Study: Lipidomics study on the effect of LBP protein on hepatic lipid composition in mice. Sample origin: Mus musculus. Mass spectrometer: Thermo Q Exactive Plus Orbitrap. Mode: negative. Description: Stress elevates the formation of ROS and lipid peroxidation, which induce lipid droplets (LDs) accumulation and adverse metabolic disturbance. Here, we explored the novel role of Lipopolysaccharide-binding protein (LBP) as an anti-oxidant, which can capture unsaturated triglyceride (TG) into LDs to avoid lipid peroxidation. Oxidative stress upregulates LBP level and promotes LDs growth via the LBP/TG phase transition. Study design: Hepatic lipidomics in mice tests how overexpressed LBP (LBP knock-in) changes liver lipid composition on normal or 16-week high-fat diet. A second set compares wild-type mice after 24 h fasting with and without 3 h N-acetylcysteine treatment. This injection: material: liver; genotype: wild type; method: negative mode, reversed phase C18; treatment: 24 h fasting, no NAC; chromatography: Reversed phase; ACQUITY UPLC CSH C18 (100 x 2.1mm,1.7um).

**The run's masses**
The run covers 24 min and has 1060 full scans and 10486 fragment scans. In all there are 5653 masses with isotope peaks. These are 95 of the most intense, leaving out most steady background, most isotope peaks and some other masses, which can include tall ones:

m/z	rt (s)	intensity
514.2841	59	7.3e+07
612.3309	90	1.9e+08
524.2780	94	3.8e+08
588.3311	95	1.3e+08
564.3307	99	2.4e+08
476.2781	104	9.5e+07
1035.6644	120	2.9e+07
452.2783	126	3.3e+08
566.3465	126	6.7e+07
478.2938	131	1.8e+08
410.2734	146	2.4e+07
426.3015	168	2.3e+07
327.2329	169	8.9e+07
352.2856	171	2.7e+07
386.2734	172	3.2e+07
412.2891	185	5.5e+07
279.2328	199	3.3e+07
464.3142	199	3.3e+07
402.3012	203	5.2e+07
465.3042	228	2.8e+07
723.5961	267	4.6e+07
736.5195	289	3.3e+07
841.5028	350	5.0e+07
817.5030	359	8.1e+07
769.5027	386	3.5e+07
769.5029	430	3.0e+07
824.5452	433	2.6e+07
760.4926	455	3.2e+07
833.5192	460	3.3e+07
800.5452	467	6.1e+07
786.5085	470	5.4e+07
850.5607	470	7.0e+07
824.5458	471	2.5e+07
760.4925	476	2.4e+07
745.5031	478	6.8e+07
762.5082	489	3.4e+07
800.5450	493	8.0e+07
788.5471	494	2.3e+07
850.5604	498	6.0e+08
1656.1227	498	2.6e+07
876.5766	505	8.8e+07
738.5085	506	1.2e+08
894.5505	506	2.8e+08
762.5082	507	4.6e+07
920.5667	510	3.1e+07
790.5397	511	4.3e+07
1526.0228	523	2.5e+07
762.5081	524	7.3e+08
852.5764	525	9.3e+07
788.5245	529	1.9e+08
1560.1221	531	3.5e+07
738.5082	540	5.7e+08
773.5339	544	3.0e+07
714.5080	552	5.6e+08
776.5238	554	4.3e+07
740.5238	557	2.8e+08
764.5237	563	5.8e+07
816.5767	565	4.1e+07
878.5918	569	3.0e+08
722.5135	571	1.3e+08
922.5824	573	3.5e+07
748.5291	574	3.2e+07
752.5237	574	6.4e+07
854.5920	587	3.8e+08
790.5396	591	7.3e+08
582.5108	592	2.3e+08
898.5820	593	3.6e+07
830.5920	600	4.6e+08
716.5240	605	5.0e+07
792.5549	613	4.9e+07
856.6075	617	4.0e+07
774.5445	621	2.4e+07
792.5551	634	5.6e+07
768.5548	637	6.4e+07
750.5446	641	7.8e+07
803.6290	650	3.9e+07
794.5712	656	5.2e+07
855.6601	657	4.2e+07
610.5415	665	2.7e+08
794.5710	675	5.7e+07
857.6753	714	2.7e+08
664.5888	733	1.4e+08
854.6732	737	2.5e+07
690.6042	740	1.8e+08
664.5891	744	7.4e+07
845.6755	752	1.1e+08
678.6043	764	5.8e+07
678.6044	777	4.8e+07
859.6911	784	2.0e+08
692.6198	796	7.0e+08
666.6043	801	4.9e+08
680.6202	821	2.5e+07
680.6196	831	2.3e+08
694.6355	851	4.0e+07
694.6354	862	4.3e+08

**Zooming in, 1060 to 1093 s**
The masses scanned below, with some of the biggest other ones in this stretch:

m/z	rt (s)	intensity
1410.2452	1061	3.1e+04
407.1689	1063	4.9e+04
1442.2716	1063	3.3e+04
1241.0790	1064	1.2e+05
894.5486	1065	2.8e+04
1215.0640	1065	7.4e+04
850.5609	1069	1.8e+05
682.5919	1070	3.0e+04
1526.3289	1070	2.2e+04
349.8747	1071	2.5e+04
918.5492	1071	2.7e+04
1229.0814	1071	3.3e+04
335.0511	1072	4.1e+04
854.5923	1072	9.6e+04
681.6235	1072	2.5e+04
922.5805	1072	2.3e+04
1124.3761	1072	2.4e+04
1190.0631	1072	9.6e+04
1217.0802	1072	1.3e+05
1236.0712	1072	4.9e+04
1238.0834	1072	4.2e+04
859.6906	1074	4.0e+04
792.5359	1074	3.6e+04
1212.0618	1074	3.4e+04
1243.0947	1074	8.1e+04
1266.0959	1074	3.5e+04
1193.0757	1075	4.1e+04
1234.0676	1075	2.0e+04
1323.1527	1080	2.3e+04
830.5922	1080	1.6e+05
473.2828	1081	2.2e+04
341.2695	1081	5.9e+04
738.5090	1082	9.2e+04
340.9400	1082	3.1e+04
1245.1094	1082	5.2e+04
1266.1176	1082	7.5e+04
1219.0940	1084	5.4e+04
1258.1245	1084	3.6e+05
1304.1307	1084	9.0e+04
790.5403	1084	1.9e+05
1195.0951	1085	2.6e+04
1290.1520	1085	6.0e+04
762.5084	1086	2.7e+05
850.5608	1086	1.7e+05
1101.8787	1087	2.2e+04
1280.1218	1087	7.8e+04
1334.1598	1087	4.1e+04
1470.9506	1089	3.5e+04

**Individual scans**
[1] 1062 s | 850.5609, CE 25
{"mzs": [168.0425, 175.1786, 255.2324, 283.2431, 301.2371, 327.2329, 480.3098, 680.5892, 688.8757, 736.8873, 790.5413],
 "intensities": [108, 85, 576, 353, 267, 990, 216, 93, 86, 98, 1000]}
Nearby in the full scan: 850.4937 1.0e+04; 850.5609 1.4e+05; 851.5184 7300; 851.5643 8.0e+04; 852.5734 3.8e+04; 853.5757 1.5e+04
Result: phosphatidylcholine; PC 16:0_22:6; C46H80NO8P; [M+HCOO]-. Double-bond positions are not determined.
Annotated peaks: m/z 480.3098 C23H47NO7P- | m/z 327.2329 C22H31O2- | m/z 283.2431 C21H31- | m/z 255.2324 C16H31O2- | m/z 168.0425 C4H11NO4P-

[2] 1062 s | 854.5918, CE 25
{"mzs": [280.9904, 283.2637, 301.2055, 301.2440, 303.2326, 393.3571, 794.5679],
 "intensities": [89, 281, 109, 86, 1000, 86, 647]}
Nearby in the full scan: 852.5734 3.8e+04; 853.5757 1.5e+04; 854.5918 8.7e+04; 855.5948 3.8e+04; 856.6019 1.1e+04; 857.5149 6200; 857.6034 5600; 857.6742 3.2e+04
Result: Level 3: PC 18:0_20:4 | C46H84NO8P | [M+HCOO]-.
Annotated peaks: m/z 794.5679 C45H81NO8P- | m/z 303.2326 C20H31O2- | m/z 283.2637 C18H35O2-

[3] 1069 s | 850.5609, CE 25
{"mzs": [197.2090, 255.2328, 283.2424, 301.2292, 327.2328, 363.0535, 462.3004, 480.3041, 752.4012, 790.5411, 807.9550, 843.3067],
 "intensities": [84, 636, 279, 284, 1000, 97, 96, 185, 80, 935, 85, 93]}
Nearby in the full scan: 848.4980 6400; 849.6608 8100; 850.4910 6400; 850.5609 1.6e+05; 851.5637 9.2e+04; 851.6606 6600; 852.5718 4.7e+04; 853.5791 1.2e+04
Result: phosphatidylcholine; PC 16:0_22:6; C46H80NO8P; [M+HCOO]-.
Annotated peaks: m/z 462.3004 C30H40NO3- | m/z 327.2328 C22H31O2- | m/z 283.2424 C21H31- | m/z 255.2328 C16H31O2-

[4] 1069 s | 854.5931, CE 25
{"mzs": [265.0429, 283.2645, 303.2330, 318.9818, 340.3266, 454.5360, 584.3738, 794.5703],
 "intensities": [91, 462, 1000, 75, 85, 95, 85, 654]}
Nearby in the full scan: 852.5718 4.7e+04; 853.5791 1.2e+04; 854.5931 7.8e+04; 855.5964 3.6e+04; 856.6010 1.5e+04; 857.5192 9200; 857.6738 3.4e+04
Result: The fragments point to phosphatidylcholine: PC 18:0_20:4, C46H84NO8P, [M+HCOO]-.
Annotated peaks: m/z 794.5703 C45H81NO8P- | m/z 303.2330 C20H31O2- | m/z 283.2645 C18H35O2-

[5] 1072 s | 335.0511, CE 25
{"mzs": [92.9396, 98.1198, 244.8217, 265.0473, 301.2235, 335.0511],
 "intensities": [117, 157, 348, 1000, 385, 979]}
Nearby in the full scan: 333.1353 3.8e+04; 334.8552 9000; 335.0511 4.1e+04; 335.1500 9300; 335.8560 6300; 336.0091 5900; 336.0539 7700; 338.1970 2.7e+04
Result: Bisphenol AF, Oc1ccc(C(c2ccc(O)cc2)(C(F)(F)F)C(F)(F)F)cc1 or a close isomer (C15H10F6O2, [M-H]-).

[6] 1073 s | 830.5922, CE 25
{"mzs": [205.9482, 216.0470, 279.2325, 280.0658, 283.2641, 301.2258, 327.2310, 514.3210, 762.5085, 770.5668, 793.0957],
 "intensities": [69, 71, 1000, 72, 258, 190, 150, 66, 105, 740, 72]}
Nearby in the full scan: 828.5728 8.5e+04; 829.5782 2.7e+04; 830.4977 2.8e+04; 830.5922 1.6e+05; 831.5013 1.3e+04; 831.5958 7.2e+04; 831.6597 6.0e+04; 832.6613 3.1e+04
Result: [M+HCOO]- of PC 18:0_18:2, C44H84NO8P (rule-based lipid annotation). Double-bond positions are not determined.
Annotated peaks: m/z 327.2310 C15H36O5P- | m/z 283.2641 C18H35O2- | m/z 279.2325 C18H31O2-

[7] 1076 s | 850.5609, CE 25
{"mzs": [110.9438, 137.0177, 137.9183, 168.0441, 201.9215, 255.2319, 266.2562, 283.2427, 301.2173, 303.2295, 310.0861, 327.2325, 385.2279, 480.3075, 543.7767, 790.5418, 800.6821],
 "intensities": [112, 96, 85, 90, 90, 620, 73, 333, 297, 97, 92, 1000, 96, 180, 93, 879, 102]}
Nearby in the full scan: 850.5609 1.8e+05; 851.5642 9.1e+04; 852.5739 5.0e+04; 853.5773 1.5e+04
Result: PC 16:0_22:6, C46H80NO8P, [M+HCOO]-; phosphatidylcholine by its class-specific fragments.
Annotated peaks: m/z 480.3075 C27H44O7-• | m/z 327.2325 C22H31O2- | m/z 301.2173 C20H29O2- | m/z 283.2427 C21H31- | m/z 255.2319 C16H31O2-

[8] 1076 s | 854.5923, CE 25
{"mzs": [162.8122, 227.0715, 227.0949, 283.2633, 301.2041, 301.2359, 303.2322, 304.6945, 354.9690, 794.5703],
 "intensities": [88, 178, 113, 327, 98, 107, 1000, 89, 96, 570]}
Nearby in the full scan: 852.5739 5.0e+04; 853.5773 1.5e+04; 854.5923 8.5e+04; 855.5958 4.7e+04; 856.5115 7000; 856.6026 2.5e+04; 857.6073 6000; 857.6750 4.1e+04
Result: PC 18:0_20:4, C46H84NO8P, [M+HCOO]-; phosphatidylcholine by its class-specific fragments. Double-bond positions are not determined.
Annotated peaks: m/z 794.5703 C45H81NO8P- | m/z 303.2322 C20H31O2- | m/z 283.2633 C18H35O2- | m/z 227.0949 C14H13NO2-• | m/z 227.0715 C14H11O3-

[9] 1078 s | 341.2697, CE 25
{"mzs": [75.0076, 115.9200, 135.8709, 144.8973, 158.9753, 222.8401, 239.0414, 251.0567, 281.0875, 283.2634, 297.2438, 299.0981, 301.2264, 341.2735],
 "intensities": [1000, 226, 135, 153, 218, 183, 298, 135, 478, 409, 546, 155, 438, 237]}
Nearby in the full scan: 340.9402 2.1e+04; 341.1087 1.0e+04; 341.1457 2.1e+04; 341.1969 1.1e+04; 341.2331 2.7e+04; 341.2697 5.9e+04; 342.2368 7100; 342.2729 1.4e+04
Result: Tentative composition C20H37O4-. Another ion of the same compound would help confirm this. The spectrum may be mixed.

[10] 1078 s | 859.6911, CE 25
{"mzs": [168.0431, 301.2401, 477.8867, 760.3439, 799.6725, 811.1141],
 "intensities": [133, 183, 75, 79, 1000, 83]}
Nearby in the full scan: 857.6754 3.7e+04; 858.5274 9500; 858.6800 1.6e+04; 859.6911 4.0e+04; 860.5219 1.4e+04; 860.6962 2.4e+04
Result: Level 3: SM 42:1;O2 | C47H95N2O6P | [M+HCOO]-. Only the total of carbons and double bonds is known.
Annotated peaks: m/z 301.2401 C20H31NO-• | m/z 168.0431 C4H11NO4P-

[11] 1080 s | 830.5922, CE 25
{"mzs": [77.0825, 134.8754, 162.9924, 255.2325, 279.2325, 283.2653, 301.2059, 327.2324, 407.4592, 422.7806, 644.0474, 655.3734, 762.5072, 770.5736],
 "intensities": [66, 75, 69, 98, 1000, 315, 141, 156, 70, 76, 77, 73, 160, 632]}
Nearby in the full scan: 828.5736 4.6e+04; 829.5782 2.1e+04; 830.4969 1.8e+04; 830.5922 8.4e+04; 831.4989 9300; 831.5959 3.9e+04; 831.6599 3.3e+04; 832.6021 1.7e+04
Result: PC 18:0_18:2, C44H84NO8P, [M+HCOO]-; phosphatidylcholine by its class-specific fragments.
Annotated peaks: m/z 327.2324 C22H31O2- | m/z 279.2325 C18H31O2- | m/z 255.2325 C16H31O2-

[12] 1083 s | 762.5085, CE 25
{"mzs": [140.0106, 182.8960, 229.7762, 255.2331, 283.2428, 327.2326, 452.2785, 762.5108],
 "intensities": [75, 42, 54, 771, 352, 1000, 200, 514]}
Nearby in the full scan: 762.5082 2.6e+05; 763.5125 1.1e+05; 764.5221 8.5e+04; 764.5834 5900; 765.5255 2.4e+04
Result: Lipid: PE 16:0_22:6 (C43H74NO8P, [M-H]-). Chain lengths come from the fragments; sn-positions and double-bond positions are open.
Annotated peaks: m/z 762.5108 C43H73NO8P- precursor | m/z 452.2785 C21H43NO7P- | m/z 327.2326 C22H31O2- | m/z 283.2428 C21H31- | m/z 255.2331 C16H31O2-

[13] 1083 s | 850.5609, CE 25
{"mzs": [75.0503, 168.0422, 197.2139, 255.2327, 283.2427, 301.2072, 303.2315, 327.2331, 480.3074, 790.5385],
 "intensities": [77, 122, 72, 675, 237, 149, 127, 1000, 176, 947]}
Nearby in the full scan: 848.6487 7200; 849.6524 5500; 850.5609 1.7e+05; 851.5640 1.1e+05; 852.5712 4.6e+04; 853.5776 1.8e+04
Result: Level 3: PC 16:0_22:6 | C46H80NO8P | [M+HCOO]-. Chain lengths come from the fragments; sn-positions and double-bond positions are open.
Annotated peaks: m/z 790.5385 C45H77NO8P- | m/z 480.3074 C27H44O7-• | m/z 327.2331 C22H31O2- | m/z 283.2427 C21H31- | m/z 255.2327 C16H31O2- | m/z 168.0422 C4H11NO4P-

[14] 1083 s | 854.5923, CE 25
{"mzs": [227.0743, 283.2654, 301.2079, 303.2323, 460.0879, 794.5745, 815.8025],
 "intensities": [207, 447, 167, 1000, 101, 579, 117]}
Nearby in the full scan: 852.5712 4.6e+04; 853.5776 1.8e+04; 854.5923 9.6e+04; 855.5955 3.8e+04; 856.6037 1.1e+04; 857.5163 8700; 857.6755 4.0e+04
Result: PC 18:0_20:4, C46H84NO8P, [M+HCOO]-; phosphatidylcholine by its class-specific fragments.
Annotated peaks: m/z 303.2323 C20H31O2- | m/z 227.0743 C17H9N-•

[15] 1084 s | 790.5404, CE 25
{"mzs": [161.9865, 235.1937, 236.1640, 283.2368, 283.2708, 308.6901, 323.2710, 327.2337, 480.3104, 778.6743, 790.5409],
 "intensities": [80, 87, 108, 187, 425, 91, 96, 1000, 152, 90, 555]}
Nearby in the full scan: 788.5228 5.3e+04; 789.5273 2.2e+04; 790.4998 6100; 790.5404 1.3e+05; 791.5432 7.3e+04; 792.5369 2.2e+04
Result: Likely formula C45H78NO8P ([M-H]-, ion C45H77NO8P-). Confidence 0.96. Likely class: Glycerophospholipids.
Annotated peaks: m/z 790.5409 C45H77NO8P- precursor | m/z 323.2710 C17H40O3P-

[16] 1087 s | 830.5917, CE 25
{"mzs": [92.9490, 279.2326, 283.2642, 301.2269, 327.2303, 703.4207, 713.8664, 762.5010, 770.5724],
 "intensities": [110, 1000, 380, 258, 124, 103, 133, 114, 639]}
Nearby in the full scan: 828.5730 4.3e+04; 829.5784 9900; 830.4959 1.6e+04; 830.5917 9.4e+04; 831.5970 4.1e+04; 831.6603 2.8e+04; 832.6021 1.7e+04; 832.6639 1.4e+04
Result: [M+HCOO]- of PC 18:0_18:2, C44H84NO8P (rule-based lipid annotation). Double-bond positions are not determined.
Annotated peaks: m/z 327.2303 C15H36O5P- | m/z 283.2642 C18H35O2- | m/z 279.2326 C18H31O2-

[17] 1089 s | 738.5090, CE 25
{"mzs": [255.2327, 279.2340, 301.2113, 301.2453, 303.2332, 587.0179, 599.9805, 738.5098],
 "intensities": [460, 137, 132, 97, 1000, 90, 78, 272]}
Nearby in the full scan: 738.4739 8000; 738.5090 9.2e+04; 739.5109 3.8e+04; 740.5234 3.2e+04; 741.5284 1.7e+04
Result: Likely formula C41H74NO8P ([M-H]-, ion C41H73NO8P-). Confidence 0.97.
Annotated peaks: m/z 738.5098 C41H73NO8P- precursor | m/z 303.2332 C20H31O2- | m/z 255.2327 C16H31O2-

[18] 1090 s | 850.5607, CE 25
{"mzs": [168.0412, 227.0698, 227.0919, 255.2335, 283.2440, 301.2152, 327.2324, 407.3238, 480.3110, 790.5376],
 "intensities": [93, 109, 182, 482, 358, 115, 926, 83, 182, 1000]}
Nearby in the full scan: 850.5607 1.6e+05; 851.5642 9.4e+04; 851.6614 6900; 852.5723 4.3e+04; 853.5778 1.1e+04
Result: [M+HCOO]- of PC 16:0_22:6, C46H80NO8P (rule-based lipid annotation).
Annotated peaks: m/z 790.5376 C45H77NO8P- | m/z 480.3110 C30H42NO4- | m/z 327.2324 C22H31O2- | m/z 255.2335 C16H31O2- | m/z 227.0919 C11H15O5-

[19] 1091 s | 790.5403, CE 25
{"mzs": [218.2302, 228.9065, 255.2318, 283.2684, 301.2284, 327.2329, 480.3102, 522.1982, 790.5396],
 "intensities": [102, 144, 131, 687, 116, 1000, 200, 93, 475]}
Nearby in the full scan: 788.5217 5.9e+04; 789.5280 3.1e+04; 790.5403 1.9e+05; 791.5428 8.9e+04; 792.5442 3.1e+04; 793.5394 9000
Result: Likely formula C45H78NO8P ([M-H]-, ion C45H77NO8P-). Confidence 0.99.
Annotated peaks: m/z 790.5396 C45H77NO8P- precursor | m/z 327.2329 C22H31O2- | m/z 255.2318 C16H31O2-

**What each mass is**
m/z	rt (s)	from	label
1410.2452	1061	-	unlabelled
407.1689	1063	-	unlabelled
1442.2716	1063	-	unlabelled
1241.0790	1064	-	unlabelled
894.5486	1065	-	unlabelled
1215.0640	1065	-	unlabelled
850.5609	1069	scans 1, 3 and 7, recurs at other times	PC 16:0_22:6, C46H80NO8P [M+HCOO]- (perhaps background, or a peak's tail)
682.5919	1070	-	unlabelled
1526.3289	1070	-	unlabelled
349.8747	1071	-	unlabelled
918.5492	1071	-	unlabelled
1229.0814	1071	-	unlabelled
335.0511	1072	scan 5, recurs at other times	likely Bisphenol AF or an isomer, C15H10F6O2 [M-H]-, usually a lab contaminant (perhaps background, or a peak's tail)
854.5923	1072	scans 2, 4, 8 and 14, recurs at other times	PC 18:0_20:4, C46H84NO8P [M+HCOO]- (perhaps background, or a peak's tail)
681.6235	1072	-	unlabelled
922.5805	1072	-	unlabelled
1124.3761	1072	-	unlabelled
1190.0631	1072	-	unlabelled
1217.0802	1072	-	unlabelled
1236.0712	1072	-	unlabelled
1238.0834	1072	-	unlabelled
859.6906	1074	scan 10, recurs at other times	SM 42:1;O2, C47H95N2O6P [M+HCOO]- (perhaps background, or a peak's tail)
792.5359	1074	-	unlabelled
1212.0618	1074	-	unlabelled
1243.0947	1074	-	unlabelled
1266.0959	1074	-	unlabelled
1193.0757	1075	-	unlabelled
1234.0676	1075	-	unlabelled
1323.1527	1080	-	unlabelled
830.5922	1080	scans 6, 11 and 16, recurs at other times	PC 18:0_18:2, C44H84NO8P [M+HCOO]- (perhaps background, or a peak's tail)
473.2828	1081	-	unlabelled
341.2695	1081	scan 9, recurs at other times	tentatively C20H37O4- (the spectrum may be mixed) (perhaps background, or a peak's tail)
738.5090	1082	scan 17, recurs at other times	probably C41H74NO8P [M-H]- (perhaps background, or a peak's tail)
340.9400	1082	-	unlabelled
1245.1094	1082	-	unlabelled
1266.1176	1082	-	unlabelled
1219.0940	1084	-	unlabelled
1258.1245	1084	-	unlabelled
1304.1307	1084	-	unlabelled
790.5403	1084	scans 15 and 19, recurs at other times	probably C45H78NO8P [M-H]- (perhaps background, or a peak's tail)
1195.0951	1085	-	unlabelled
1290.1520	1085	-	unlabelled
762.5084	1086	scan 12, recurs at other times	PE 16:0_22:6, C43H74NO8P [M-H]- (perhaps background, or a peak's tail)
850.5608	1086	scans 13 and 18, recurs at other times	PC 16:0_22:6, C46H80NO8P [M+HCOO]- (perhaps background, or a peak's tail)
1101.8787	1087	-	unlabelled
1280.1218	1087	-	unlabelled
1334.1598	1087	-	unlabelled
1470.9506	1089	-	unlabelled